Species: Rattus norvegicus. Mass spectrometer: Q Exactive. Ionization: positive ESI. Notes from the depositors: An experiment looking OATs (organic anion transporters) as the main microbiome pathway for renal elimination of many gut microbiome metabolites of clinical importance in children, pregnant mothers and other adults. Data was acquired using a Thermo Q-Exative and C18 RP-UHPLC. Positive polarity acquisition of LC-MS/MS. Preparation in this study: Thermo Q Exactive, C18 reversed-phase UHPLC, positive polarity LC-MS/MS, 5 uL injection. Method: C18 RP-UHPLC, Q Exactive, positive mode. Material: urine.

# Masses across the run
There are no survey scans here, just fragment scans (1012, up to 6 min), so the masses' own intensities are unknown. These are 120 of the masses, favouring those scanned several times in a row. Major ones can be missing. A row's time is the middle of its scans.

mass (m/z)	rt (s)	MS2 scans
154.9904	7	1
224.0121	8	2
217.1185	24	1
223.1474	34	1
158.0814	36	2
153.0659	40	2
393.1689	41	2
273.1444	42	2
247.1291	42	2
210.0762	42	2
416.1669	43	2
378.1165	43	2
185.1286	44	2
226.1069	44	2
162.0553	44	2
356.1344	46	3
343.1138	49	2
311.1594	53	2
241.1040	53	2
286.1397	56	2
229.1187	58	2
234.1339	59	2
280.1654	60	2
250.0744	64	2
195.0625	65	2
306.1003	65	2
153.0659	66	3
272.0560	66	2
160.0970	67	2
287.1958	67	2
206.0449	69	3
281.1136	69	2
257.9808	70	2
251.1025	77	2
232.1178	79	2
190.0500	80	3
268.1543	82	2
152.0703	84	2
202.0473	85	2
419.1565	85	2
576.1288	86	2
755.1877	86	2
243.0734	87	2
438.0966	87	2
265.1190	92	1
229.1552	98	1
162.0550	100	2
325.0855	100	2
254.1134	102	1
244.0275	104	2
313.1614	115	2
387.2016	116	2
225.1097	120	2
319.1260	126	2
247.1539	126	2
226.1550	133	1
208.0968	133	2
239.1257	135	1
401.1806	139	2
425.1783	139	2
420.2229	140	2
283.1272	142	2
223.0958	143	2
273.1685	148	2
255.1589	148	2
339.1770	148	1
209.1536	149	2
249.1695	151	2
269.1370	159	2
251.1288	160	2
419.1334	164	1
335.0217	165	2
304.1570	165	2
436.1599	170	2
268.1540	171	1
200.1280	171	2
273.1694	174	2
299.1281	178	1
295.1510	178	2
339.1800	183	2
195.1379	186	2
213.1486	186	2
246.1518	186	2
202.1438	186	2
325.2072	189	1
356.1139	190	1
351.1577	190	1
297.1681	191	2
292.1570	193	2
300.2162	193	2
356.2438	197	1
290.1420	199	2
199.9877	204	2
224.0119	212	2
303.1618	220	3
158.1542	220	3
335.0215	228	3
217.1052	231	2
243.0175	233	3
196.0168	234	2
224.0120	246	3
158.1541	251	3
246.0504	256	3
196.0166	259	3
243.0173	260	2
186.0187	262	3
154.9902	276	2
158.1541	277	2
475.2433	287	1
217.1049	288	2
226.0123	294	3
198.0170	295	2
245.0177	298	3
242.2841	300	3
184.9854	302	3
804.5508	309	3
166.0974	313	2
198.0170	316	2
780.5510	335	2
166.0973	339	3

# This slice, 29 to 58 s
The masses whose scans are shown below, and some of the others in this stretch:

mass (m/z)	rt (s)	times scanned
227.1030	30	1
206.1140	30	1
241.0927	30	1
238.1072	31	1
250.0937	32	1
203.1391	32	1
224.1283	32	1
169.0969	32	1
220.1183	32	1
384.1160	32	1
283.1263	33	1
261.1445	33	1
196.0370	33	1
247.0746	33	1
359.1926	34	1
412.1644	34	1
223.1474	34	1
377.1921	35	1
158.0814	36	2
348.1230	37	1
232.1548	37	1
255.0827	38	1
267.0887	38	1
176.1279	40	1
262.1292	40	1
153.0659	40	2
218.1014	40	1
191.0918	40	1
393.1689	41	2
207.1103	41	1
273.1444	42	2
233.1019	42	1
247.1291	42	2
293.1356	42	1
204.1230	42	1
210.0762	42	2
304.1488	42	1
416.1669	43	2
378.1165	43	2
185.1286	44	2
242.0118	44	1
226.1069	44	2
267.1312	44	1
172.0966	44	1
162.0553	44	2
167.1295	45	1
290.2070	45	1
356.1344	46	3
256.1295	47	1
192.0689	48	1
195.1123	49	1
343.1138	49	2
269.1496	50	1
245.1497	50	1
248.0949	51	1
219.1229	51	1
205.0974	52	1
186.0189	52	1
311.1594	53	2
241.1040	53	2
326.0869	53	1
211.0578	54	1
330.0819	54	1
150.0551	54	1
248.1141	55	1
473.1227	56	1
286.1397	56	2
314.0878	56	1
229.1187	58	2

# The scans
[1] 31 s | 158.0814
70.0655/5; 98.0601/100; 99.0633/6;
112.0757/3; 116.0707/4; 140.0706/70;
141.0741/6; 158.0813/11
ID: Composition C7H12NO3+; not identified further. Estimated probability 0.92.
Peaks: 70.0655: C4H8N+ (C3H4O3 lost); 98.0601: C5H8NO+ (C2H4O2 lost); 116.0707: C5H10NO2+ (C2H2O lost); 140.0706: C7H10NO2+ (H2O lost); 158.0813: C7H12NO3+ (precursor)

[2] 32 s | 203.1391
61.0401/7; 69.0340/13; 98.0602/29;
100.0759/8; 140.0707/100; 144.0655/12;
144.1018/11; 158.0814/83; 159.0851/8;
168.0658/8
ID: Composition C9H19N2O3+; not identified further. Estimated probability 1.00.
Peaks: 69.0340: C4H5O+; 98.0602: C5H8NO+; 100.0759: C5H10NO+; 140.0707: C7H10NO2+; 144.0655: C6H10NO3+ (C3H9N lost); 144.1018: C7H14NO2+ (C2H5NO lost); 158.0814: C7H12NO3+ (C2H7N lost)

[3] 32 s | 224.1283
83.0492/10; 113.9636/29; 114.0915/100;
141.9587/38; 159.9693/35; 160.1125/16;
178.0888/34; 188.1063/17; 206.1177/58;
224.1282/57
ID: Composition C12H18NO3+; not identified further. Estimated probability 0.99.
Peaks: 83.0492: C5H7O+; 114.0915: C6H12NO+; 160.1125: C11H14N+ (CH2O2 + H2O lost); 188.1063: C12H14NO+ (2 H2O lost); 206.1177: C12H16NO2+ (H2O lost); 224.1282: C12H18NO3+ (precursor)

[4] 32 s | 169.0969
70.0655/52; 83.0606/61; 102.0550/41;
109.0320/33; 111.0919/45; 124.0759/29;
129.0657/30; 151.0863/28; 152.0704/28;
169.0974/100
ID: C8H13N2O2+; most likely C8H12N2O2 as [M+H]+. No structure assigned. Estimated probability 0.84.
Chance of each structure for C8H12N2O2 [M+H]+: N-(3-aminopropyl)furan-2-carboxamide, NCCCNC(=O)c1ccco1 (42%); Cyclo(-Ala-Pro), CC1N=C(O)C2CCCN2C1=O (3%); other (55%)
Peaks: 70.0655: C4H8N+ (C4H5NO2 lost); 83.0606: C4H7N2+ (C4H6O2 lost); 102.0550: C4H8NO2+ (C4H5N lost); 111.0919: C6H11N2+ (C2H2O2 lost); 124.0759: C7H10NO+ (CH3NO lost); 129.0657: C5H9N2O2+ (C3H4 lost); 151.0863: C8H11N2O+ (H2O lost); 152.0704: C8H10NO2+ (NH3 lost); 169.0974: C8H13N2O2+ (precursor)

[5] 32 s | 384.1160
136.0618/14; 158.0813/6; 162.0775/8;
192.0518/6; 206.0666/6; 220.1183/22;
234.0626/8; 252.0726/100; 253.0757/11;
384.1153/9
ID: S-N6-succinyladenosine, C14H17N5O8, [M+H]+, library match (level 2). SMILES O=C(O)CC(Nc1ncnc2c1ncn2C1OC(CO)C(O)C1O)C(=O)O. Compound class: Nucleosides, nucleotides, and analogues > Purine nucleosides.
Peaks: 136.0618: C5H6N5+ protonated adenine; 162.0775: C7H8N5+; 192.0518: C7H6N5O2+; 234.0626: C9H8N5O3+; 252.0726: C9H10N5O4+ (piece *n1cnc2c(NC(CC(=O)O)C(=O)O)ncnc21); 384.1153: C14H18N5O8+ (precursor)

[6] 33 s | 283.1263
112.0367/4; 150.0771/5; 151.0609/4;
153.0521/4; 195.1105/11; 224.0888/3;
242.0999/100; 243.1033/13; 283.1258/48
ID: C11H20N2NaO5+; most likely C11H20N2O5 as [M+Na]+. No structure assigned. Estimated probability 0.89. Class: Carboxylic acids and derivatives. Another ion of the same compound would help confirm this.
Peaks: 112.0367: C3H7NNaO2+; 150.0771: C5H12NO4+; 153.0521: C6H10NaO3+; 195.1105: C8H16N2NaO2+ (C3H4O3 lost); 242.0999: C9H17NNaO5+ (C2H3N lost); 283.1258: C11H20N2NaO5+ (precursor)

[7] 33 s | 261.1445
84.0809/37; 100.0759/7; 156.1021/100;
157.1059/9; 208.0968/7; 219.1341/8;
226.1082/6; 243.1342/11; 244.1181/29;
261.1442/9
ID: Appears at about the same time as scan 6, and the two masses fit one molecule, C11H20N2O5, as [M+Na]+ there and [M+H]+ here. The ion is then C11H21N2O5+.
Peaks: 84.0809: C5H10N+; 100.0759: C5H10NO+; 156.1021: C8H14NO2+; 208.0968: C11H14NO3+ (2 H2O + NH3 lost); 219.1341: C9H19N2O4+ (C2H2O lost); 226.1082: C11H16NO4+ (H2O + NH3 lost); 243.1342: C11H19N2O4+ (H2O lost); 244.1181: C11H18NO5+ (NH3 lost); 261.1442: C11H21N2O5+ (precursor)

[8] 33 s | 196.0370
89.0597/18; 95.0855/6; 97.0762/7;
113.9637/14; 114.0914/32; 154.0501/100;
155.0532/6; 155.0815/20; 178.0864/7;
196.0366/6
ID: Ion formula probably C7H11KNO3+. Another ion of the same compound would help confirm this.

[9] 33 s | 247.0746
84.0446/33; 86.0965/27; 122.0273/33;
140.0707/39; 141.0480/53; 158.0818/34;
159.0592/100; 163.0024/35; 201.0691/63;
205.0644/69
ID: C9H15N2O4S+; most likely C9H14N2O4S as [M+H]+. No structure assigned. Estimated probability 0.83. Class: Carboxylic acids and derivatives.
Peaks: 84.0446: C4H6NO+; 86.0965: C5H12N+; 122.0273: C3H8NO2S+; 140.0707: C7H10NO2+; 141.0480: C6H9N2S+; 158.0818: C7H12NO3+ (C2H3NOS lost); 159.0592: C6H11N2OS+ (C3H4O3 lost); 201.0691: C8H13N2O2S+ (CH2O2 lost); 205.0644: C7H13N2O3S+ (C2H2O lost)

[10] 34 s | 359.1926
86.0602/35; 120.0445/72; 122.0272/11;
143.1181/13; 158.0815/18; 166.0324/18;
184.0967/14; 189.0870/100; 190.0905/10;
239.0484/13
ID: Fragments with one fitting formula: 158.0815 C7H12NO3+, 143.1181 C7H15N2O+, 86.0602 C4H8NO+.

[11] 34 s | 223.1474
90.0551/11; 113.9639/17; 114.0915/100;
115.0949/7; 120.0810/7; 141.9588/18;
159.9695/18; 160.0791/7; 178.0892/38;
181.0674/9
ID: Mass differences fit C2H7N to 178.0892. Fragments with one fitting formula: 90.0551 C3H8NO2+. Candidate ion formulas, none certain: C9H23N2O2S+, score 0.42.

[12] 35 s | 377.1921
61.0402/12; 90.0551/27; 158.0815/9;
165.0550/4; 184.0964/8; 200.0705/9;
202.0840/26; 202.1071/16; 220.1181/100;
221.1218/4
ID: C16H29N2O8+; most likely C16H28N2O8 as [M+H]+. No structure assigned. Estimated probability 0.92. Class: Carboxylic acids and derivatives.
Peaks: 90.0551: C3H8NO2+; 158.0815: C7H12NO3+; 184.0964: C9H14NO3+; 200.0705: C12H10NO2+; 202.1071: C9H16NO4+; 220.1181: C9H18NO5+

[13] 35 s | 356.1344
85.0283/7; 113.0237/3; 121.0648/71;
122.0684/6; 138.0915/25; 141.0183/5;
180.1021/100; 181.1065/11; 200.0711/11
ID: C16H22NO8+; most likely C16H21NO8 as [M+H]+. No structure assigned. Estimated probability 1.00. Class: Organooxygen compounds.
Chance of each structure for C16H21NO8 [M+H]+: CC(=O)NCCc1ccc(OC2OC(C(=O)O)C(O)C(O)C2O)cc1 (in silico) (21%); other (79%)
Peaks: 85.0283: C4H5O2+; 121.0648: C8H9O+; 138.0915: C8H12NO+; 141.0183: C6H5O4+; 180.1021: C10H14NO2+

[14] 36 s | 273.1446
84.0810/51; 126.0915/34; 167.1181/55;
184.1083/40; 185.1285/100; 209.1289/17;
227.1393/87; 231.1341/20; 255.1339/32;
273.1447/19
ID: C12H21N2O5+; most likely C12H20N2O5 as [M+H]+. No structure assigned. Estimated probability 0.85. Class: Carboxylic acids and derivatives.
Chance of each structure for C12H20N2O5 [M+H]+: 2-acetamido-6-(4-hydroxy-2-oxopyrrolidin-1-yl)hexanoic acid, CC(=O)NC(CCCCN1CC(O)CC1=O)C(=O)O (50%); other (50%)
Peaks: 84.0810: C5H10N+; 126.0915: C7H12NO+; 167.1181: C9H15N2O+; 185.1285: C9H17N2O2+ (C3H4O3 lost); 209.1289: C11H17N2O2+ (CH2O2 + H2O lost); 227.1393: C11H19N2O3+ (CH2O2 lost); 231.1341: C10H19N2O4+ (C2H2O lost); 255.1339: C12H19N2O4+ (H2O lost); 273.1447: C12H21N2O5+ (precursor)

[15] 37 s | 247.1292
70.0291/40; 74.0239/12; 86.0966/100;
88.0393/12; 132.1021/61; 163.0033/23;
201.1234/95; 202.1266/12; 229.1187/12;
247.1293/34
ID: C10H19N2O5+; most likely C10H18N2O5 as [M+H]+. No structure assigned. Estimated probability 0.95.
Chance of each structure for C10H18N2O5 [M+H]+: beta-Aspartylleucine, CC(C)CC(NC(=O)CC(N)C(=O)O)C(=O)O (43%); Asp-Ile, CCC(C)C(NC(=O)C(N)CC(=O)O)C(=O)O (3%); other (54%)
Peaks: 70.0291: C3H4NO+; 74.0239: C2H4NO2+; 86.0966: C5H12N+; 88.0393: C3H6NO2+; 132.1021: C6H14NO2+; 201.1234: C9H17N2O3+ (CH2O2 lost); 229.1187: C10H17N2O4+ (H2O lost); 247.1293: C10H19N2O5+ (precursor)

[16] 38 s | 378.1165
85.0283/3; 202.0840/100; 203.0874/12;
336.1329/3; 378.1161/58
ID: Elutes with scan 13, and the two masses fit one molecule, C16H21NO8, as [M+H]+ there and [M+Na]+ here. The ion is then C16H21NNaO8+.
Peaks: 202.0840: C10H13NNaO2+; 378.1161: C16H21NNaO8+ (precursor)

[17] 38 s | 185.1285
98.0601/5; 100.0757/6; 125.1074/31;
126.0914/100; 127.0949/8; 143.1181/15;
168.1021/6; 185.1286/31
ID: Composition C9H17N2O2+; not identified further. Estimated probability 1.00.
Peaks: 98.0601: C5H8NO+ (C4H9NO lost); 100.0757: C5H10NO+ (C4H7NO lost); 125.1074: C7H13N2+ (C2H4O2 lost); 126.0914: C7H12NO+ (C2H5NO lost); 143.1181: C7H15N2O+ (C2H2O lost); 168.1021: C9H14NO2+ (NH3 lost); 185.1286: C9H17N2O2+ (precursor)

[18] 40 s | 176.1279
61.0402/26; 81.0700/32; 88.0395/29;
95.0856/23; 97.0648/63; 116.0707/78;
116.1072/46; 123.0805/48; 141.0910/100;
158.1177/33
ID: Composition C8H18NO3+; not identified further. Estimated probability 1.00.
Peaks: 81.0700: C6H9+; 88.0395: C3H6NO2+ (C5H12O lost); 95.0856: C7H11+; 97.0648: C6H9O+; 116.0707: C5H10NO2+ (C3H8O lost); 116.1072: C6H14NO+ (C2H4O2 lost); 123.0805: C8H11O+ (2 H2O + NH3 lost); 141.0910: C8H13O2+ (H2O + NH3 lost); 158.1177: C8H16NO2+ (H2O lost)

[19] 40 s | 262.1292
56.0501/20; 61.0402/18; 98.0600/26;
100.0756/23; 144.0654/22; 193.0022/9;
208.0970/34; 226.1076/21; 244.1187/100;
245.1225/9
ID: C11H20NO6+; most likely C11H19NO6 as [M+H]+. No structure assigned. Estimated probability 0.71.
Peaks: 56.0501: C3H6N+; 98.0600: C5H8NO+; 100.0756: C5H10NO+; 144.0654: C6H10NO3+; 208.0970: C11H14NO3+ (3 H2O lost); 226.1076: C11H16NO4+ (2 H2O lost); 244.1187: C11H18NO5+ (H2O lost)

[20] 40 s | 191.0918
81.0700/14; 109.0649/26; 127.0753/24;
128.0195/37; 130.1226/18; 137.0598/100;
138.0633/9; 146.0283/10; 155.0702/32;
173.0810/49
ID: C8H15O5+; most likely C8H14O5 as [M+H]+. No structure assigned. Estimated probability 0.95.
Peaks: 81.0700: C6H9+; 109.0649: C7H9O+; 127.0753: C7H11O2+ (CH2O2 + H2O lost); 137.0598: C8H9O2+ (3 H2O lost); 155.0702: C8H11O3+ (2 H2O lost); 173.0810: C8H13O4+ (H2O lost)

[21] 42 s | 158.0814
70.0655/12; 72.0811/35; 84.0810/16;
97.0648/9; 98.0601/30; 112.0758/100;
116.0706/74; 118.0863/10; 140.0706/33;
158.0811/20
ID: Composition C7H12NO3+; not identified further. Estimated probability 1.00.
Peaks: 70.0655: C4H8N+ (C3H4O3 lost); 72.0811: C4H10N+ (C3H2O3 lost); 84.0810: C5H10N+ (C2H2O3 lost); 97.0648: C6H9O+ (CH3NO2 lost); 98.0601: C5H8NO+ (C2H4O2 lost); 112.0758: C6H10NO+ (CH2O2 lost); 116.0706: C5H10NO2+ (C2H2O lost); 140.0706: C7H10NO2+ (H2O lost); 158.0811: C7H12NO3+ (precursor)

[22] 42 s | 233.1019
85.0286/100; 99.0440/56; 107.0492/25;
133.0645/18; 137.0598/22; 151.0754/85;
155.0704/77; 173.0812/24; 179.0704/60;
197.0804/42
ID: Composition C10H17O6+; not identified further. Estimated probability 1.00.
Peaks: 85.0286: C4H5O2+; 99.0440: C5H7O2+; 107.0492: C7H7O+; 133.0645: C9H9O+; 137.0598: C8H9O2+; 151.0754: C9H11O2+; 155.0704: C8H11O3+ (C2H6O3 lost); 173.0812: C8H13O4+ (C2H4O2 lost); 179.0704: C10H11O3+ (3 H2O lost); 197.0804: C10H13O4+ (2 H2O lost)

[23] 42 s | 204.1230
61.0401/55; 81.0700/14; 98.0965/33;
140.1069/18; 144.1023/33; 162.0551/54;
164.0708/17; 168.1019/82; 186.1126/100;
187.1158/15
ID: Composition C9H18NO4+; not identified further. Estimated probability 1.00.
Peaks: 81.0700: C6H9+; 98.0965: C6H12N+; 140.1069: C8H14NO+ (CH2O2 + H2O lost); 144.1023: C7H14NO2+ (C2H4O2 lost); 168.1019: C9H14NO2+ (2 H2O lost); 186.1126: C9H16NO3+ (H2O lost)

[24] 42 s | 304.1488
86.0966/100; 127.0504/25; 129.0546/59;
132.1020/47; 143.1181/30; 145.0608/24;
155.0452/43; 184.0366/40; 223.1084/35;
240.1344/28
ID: Ion formula probably C12H22N3O6+. This scan alone may not settle the call. Estimated probability 0.58.
Peaks: 86.0966: C5H12N+; 127.0504: C5H7N2O2+; 129.0546: C6H9O3+; 132.1020: C6H14NO2+; 143.1181: C7H15N2O+; 145.0608: C5H9N2O3+; 155.0452: C6H7N2O3+; 184.0366: C8H8O5+•; 223.1084: C11H15N2O3+; 240.1344: C11H18N3O3+ (CH2O2 + H2O lost)

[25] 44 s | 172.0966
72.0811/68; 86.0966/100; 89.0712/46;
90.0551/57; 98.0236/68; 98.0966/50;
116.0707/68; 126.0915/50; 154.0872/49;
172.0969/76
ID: C8H14NO3+; most likely C8H13NO3 as [M+H]+. No structure assigned. Estimated probability 0.83.
Peaks: 72.0811: C4H10N+; 86.0966: C5H12N+ (C3H2O3 lost); 90.0551: C3H8NO2+ (C5H6O lost); 98.0236: C4H4NO2+ (C4H10O lost); 98.0966: C6H12N+ (C2H2O3 lost); 116.0707: C5H10NO2+ (C3H4O lost); 126.0915: C7H12NO+ (CH2O2 lost); 154.0872: C8H12NO2+ (H2O lost); 172.0969: C8H14NO3+ (precursor)

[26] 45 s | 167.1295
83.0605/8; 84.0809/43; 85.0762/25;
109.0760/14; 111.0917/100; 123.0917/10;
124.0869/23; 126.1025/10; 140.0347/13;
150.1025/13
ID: C8H15N4+; most likely C8H14N4 as [M+H]+. No structure assigned. Estimated probability 0.72.
Peaks: 83.0605: C4H7N2+ (C4H8N2 lost); 84.0809: C5H10N+ (C3H5N3 lost); 85.0762: C4H9N2+ (C4H6N2 lost); 109.0760: C6H9N2+ (C2H6N2 lost); 111.0917: C6H11N2+ (C2H4N2 lost); 123.0917: C7H11N2+ (CH4N2 lost); 124.0869: C6H10N3+ (C2H5N lost); 126.1025: C6H12N3+ (C2H3N lost); 150.1025: C8H12N3+ (NH3 lost)

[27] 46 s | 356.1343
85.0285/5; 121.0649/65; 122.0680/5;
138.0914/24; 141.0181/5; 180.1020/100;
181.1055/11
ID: C16H22NO8+; most likely C16H21NO8 as [M+H]+. No structure assigned. Estimated probability 1.00. Class: Organooxygen compounds.
Chance of each structure for C16H21NO8 [M+H]+: CC(=O)NCCc1ccc(OC2OC(C(=O)O)C(O)C(O)C2O)cc1 (in silico) (21%); other (79%)
Peaks: 85.0285: C4H5O2+; 121.0649: C8H9O+; 138.0914: C8H12NO+; 141.0181: C6H5O4+; 180.1020: C10H14NO2+

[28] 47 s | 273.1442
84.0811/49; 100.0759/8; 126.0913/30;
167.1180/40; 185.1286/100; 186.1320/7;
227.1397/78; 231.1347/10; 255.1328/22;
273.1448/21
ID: C12H21N2O5+; most likely C12H20N2O5 as [M+H]+. No structure assigned. Estimated probability 0.86. Class: Carboxylic acids and derivatives.
Chance of each structure for C12H20N2O5 [M+H]+: 2-acetamido-6-(4-hydroxy-2-oxopyrrolidin-1-yl)hexanoic acid, CC(=O)NC(CCCCN1CC(O)CC1=O)C(=O)O (50%); other (50%)
Peaks: 84.0811: C5H10N+; 100.0759: C5H10NO+; 126.0913: C7H12NO+; 167.1180: C9H15N2O+; 185.1286: C9H17N2O2+ (C3H4O3 lost); 227.1397: C11H19N2O3+ (CH2O2 lost); 231.1347: C10H19N2O4+ (C2H2O lost); 255.1328: C12H19N2O4+ (H2O lost); 273.1448: C12H21N2O5+ (precursor)

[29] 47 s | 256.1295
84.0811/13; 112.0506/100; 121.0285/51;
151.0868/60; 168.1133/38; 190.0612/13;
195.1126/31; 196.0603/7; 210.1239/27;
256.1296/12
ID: C11H18N3O4+; most likely C11H17N3O4 as [M+H]+. No structure assigned. Estimated probability 0.86. Class: Carboxylic acids and derivatives.
Chance of each structure for C11H17N3O4 [M+H]+: CC(=O)NC(CCCCNC(=O)CC#N)C(=O)O (in silico) (13%); other (87%)
Peaks: 84.0811: C5H10N+; 112.0506: C4H6N3O+; 121.0285: C7H5O2+; 151.0868: C8H11N2O+; 168.1133: C8H14N3O+ (C3H4O3 lost); 190.0612: C9H8N3O2+; 195.1126: C10H15N2O2+ (CH3NO2 lost); 196.0603: C9H10NO4+ (C2H8N2 lost); 210.1239: C10H16N3O2+ (CH2O2 lost); 256.1296: C11H18N3O4+ (precursor)

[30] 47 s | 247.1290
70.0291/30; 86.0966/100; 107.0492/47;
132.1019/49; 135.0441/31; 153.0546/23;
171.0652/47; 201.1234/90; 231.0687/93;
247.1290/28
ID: C10H19N2O5+; most likely C10H18N2O5 as [M+H]+. No structure assigned. Estimated probability 0.98.
Peaks: 70.0291: C3H4NO+; 86.0966: C5H12N+; 107.0492: C7H7O+; 132.1019: C6H14NO2+; 135.0441: C8H7O2+; 153.0546: C8H9O3+; 171.0652: C8H11O4+ (C2H8N2O lost); 201.1234: C9H17N2O3+ (CH2O2 lost); 247.1290: C10H19N2O5+ (precursor)

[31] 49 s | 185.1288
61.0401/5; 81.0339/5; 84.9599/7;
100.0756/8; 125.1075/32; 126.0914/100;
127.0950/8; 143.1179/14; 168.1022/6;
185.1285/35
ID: Composition C9H17N2O2+; not identified further. Estimated probability 1.00.
Peaks: 81.0339: C5H5O+; 100.0756: C5H10NO+ (C4H7NO lost); 125.1075: C7H13N2+ (C2H4O2 lost); 126.0914: C7H12NO+ (C2H5NO lost); 143.1179: C7H15N2O+ (C2H2O lost); 168.1022: C9H14NO2+ (NH3 lost); 185.1285: C9H17N2O2+ (precursor)

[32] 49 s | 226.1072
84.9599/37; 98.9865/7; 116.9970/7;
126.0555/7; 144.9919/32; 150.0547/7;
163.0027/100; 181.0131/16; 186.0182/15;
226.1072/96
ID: Ion formula probably C11H16NO4+. This spectrum alone may not be enough to confirm it. Much of the strong signal is not assigned to this ion.

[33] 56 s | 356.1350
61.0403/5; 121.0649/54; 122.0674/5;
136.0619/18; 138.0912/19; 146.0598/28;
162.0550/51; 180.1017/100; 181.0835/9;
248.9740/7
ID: C16H22NO8+; most likely C16H21NO8 as [M+H]+. No structure assigned. Estimated probability 0.94. Class: Organooxygen compounds.
Chance of each structure for C16H21NO8 [M+H]+: CC(=O)NCCc1ccc(OC2OC(C(=O)O)C(O)C(O)C2O)cc1 (in silico) (21%); other (79%)
Peaks: 121.0649: C8H9O+; 138.0912: C8H12NO+; 146.0598: C9H8NO+; 162.0550: C9H8NO2+; 180.1017: C10H14NO2+

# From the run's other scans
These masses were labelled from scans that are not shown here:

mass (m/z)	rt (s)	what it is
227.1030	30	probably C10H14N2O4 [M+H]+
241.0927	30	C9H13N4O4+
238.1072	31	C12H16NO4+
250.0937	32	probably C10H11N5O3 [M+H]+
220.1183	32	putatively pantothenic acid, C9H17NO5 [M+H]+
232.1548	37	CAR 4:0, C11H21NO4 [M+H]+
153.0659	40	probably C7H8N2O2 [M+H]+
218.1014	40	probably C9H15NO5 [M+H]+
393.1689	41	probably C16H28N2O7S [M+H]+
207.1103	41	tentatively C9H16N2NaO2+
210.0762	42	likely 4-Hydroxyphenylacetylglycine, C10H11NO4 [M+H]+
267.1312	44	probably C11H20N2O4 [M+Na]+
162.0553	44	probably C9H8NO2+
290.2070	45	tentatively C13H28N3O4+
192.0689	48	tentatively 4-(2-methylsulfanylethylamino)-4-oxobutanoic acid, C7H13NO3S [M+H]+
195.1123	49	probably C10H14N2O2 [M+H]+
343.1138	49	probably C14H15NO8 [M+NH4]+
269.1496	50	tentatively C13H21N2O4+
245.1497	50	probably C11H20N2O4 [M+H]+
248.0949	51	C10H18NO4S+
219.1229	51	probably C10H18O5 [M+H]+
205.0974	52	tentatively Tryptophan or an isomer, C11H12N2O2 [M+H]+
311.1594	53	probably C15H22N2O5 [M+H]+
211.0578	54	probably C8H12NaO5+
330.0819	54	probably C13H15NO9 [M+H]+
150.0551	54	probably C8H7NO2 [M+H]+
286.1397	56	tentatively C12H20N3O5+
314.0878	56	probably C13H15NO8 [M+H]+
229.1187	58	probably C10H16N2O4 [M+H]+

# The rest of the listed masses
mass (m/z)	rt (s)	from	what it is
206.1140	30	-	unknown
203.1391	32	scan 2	C9H19N2O3+
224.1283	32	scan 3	C12H18NO3+
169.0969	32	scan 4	probably C8H12N2O2 [M+H]+
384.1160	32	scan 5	putatively S-N6-succinyladenosine, C14H17N5O8 [M+H]+
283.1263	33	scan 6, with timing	probably [M+Na]+ of the molecule that gives 261.1445 (C11H20N2O5)
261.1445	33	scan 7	probably C11H20N2O5 [M+H]+
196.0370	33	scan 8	tentatively C7H11KNO3+
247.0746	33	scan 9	probably C9H14N2O4S [M+H]+
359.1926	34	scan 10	unknown
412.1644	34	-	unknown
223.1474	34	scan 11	unknown
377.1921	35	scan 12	probably C16H28N2O8 [M+H]+
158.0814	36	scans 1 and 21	C7H12NO3+
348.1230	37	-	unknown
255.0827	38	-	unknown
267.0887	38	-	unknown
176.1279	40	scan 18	C8H18NO3+
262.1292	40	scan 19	probably C11H19NO6 [M+H]+
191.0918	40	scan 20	probably C8H14O5 [M+H]+
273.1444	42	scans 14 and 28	probably C12H20N2O5 [M+H]+
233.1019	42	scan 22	C10H17O6+
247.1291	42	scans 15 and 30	probably C10H18N2O5 [M+H]+
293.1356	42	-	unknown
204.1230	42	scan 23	C9H18NO4+
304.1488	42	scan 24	tentatively C12H22N3O6+
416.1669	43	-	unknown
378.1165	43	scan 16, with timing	probably [M+Na]+ of the molecule that gives 356.1344 (C16H21NO8)
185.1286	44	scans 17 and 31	C9H17N2O2+
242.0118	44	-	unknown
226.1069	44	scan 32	tentatively C11H16NO4+ (the spectrum may be mixed)
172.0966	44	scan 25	probably C8H13NO3 [M+H]+
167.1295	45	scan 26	probably C8H14N4 [M+H]+
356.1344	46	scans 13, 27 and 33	probably C16H21NO8 [M+H]+
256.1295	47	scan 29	probably C11H17N3O4 [M+H]+
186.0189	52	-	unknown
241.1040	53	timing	probably [M+Na]+ of the molecule that gives 219.1229 (C10H18O5)
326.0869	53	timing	probably [M+H]+ of the molecule that gives 343.1138 (C14H15NO8)
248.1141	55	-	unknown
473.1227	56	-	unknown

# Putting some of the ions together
- At 33 s, 2 masses probably come from one molecule, C11H20N2O5: 261.1445 [M+H]+ and 283.1263 [M+Na]+.
- At 46 s, 2 masses probably come from one molecule, C16H21NO8: 356.1344 [M+H]+ and 378.1165 [M+Na]+.
- At 49 s, 2 masses probably come from one molecule, C14H15NO8: 343.1138 [M+NH4]+ and 326.0869 [M+H]+.
- At 51 s, 2 masses probably come from one molecule, C10H18O5: 219.1229 [M+H]+ and 241.1040 [M+Na]+.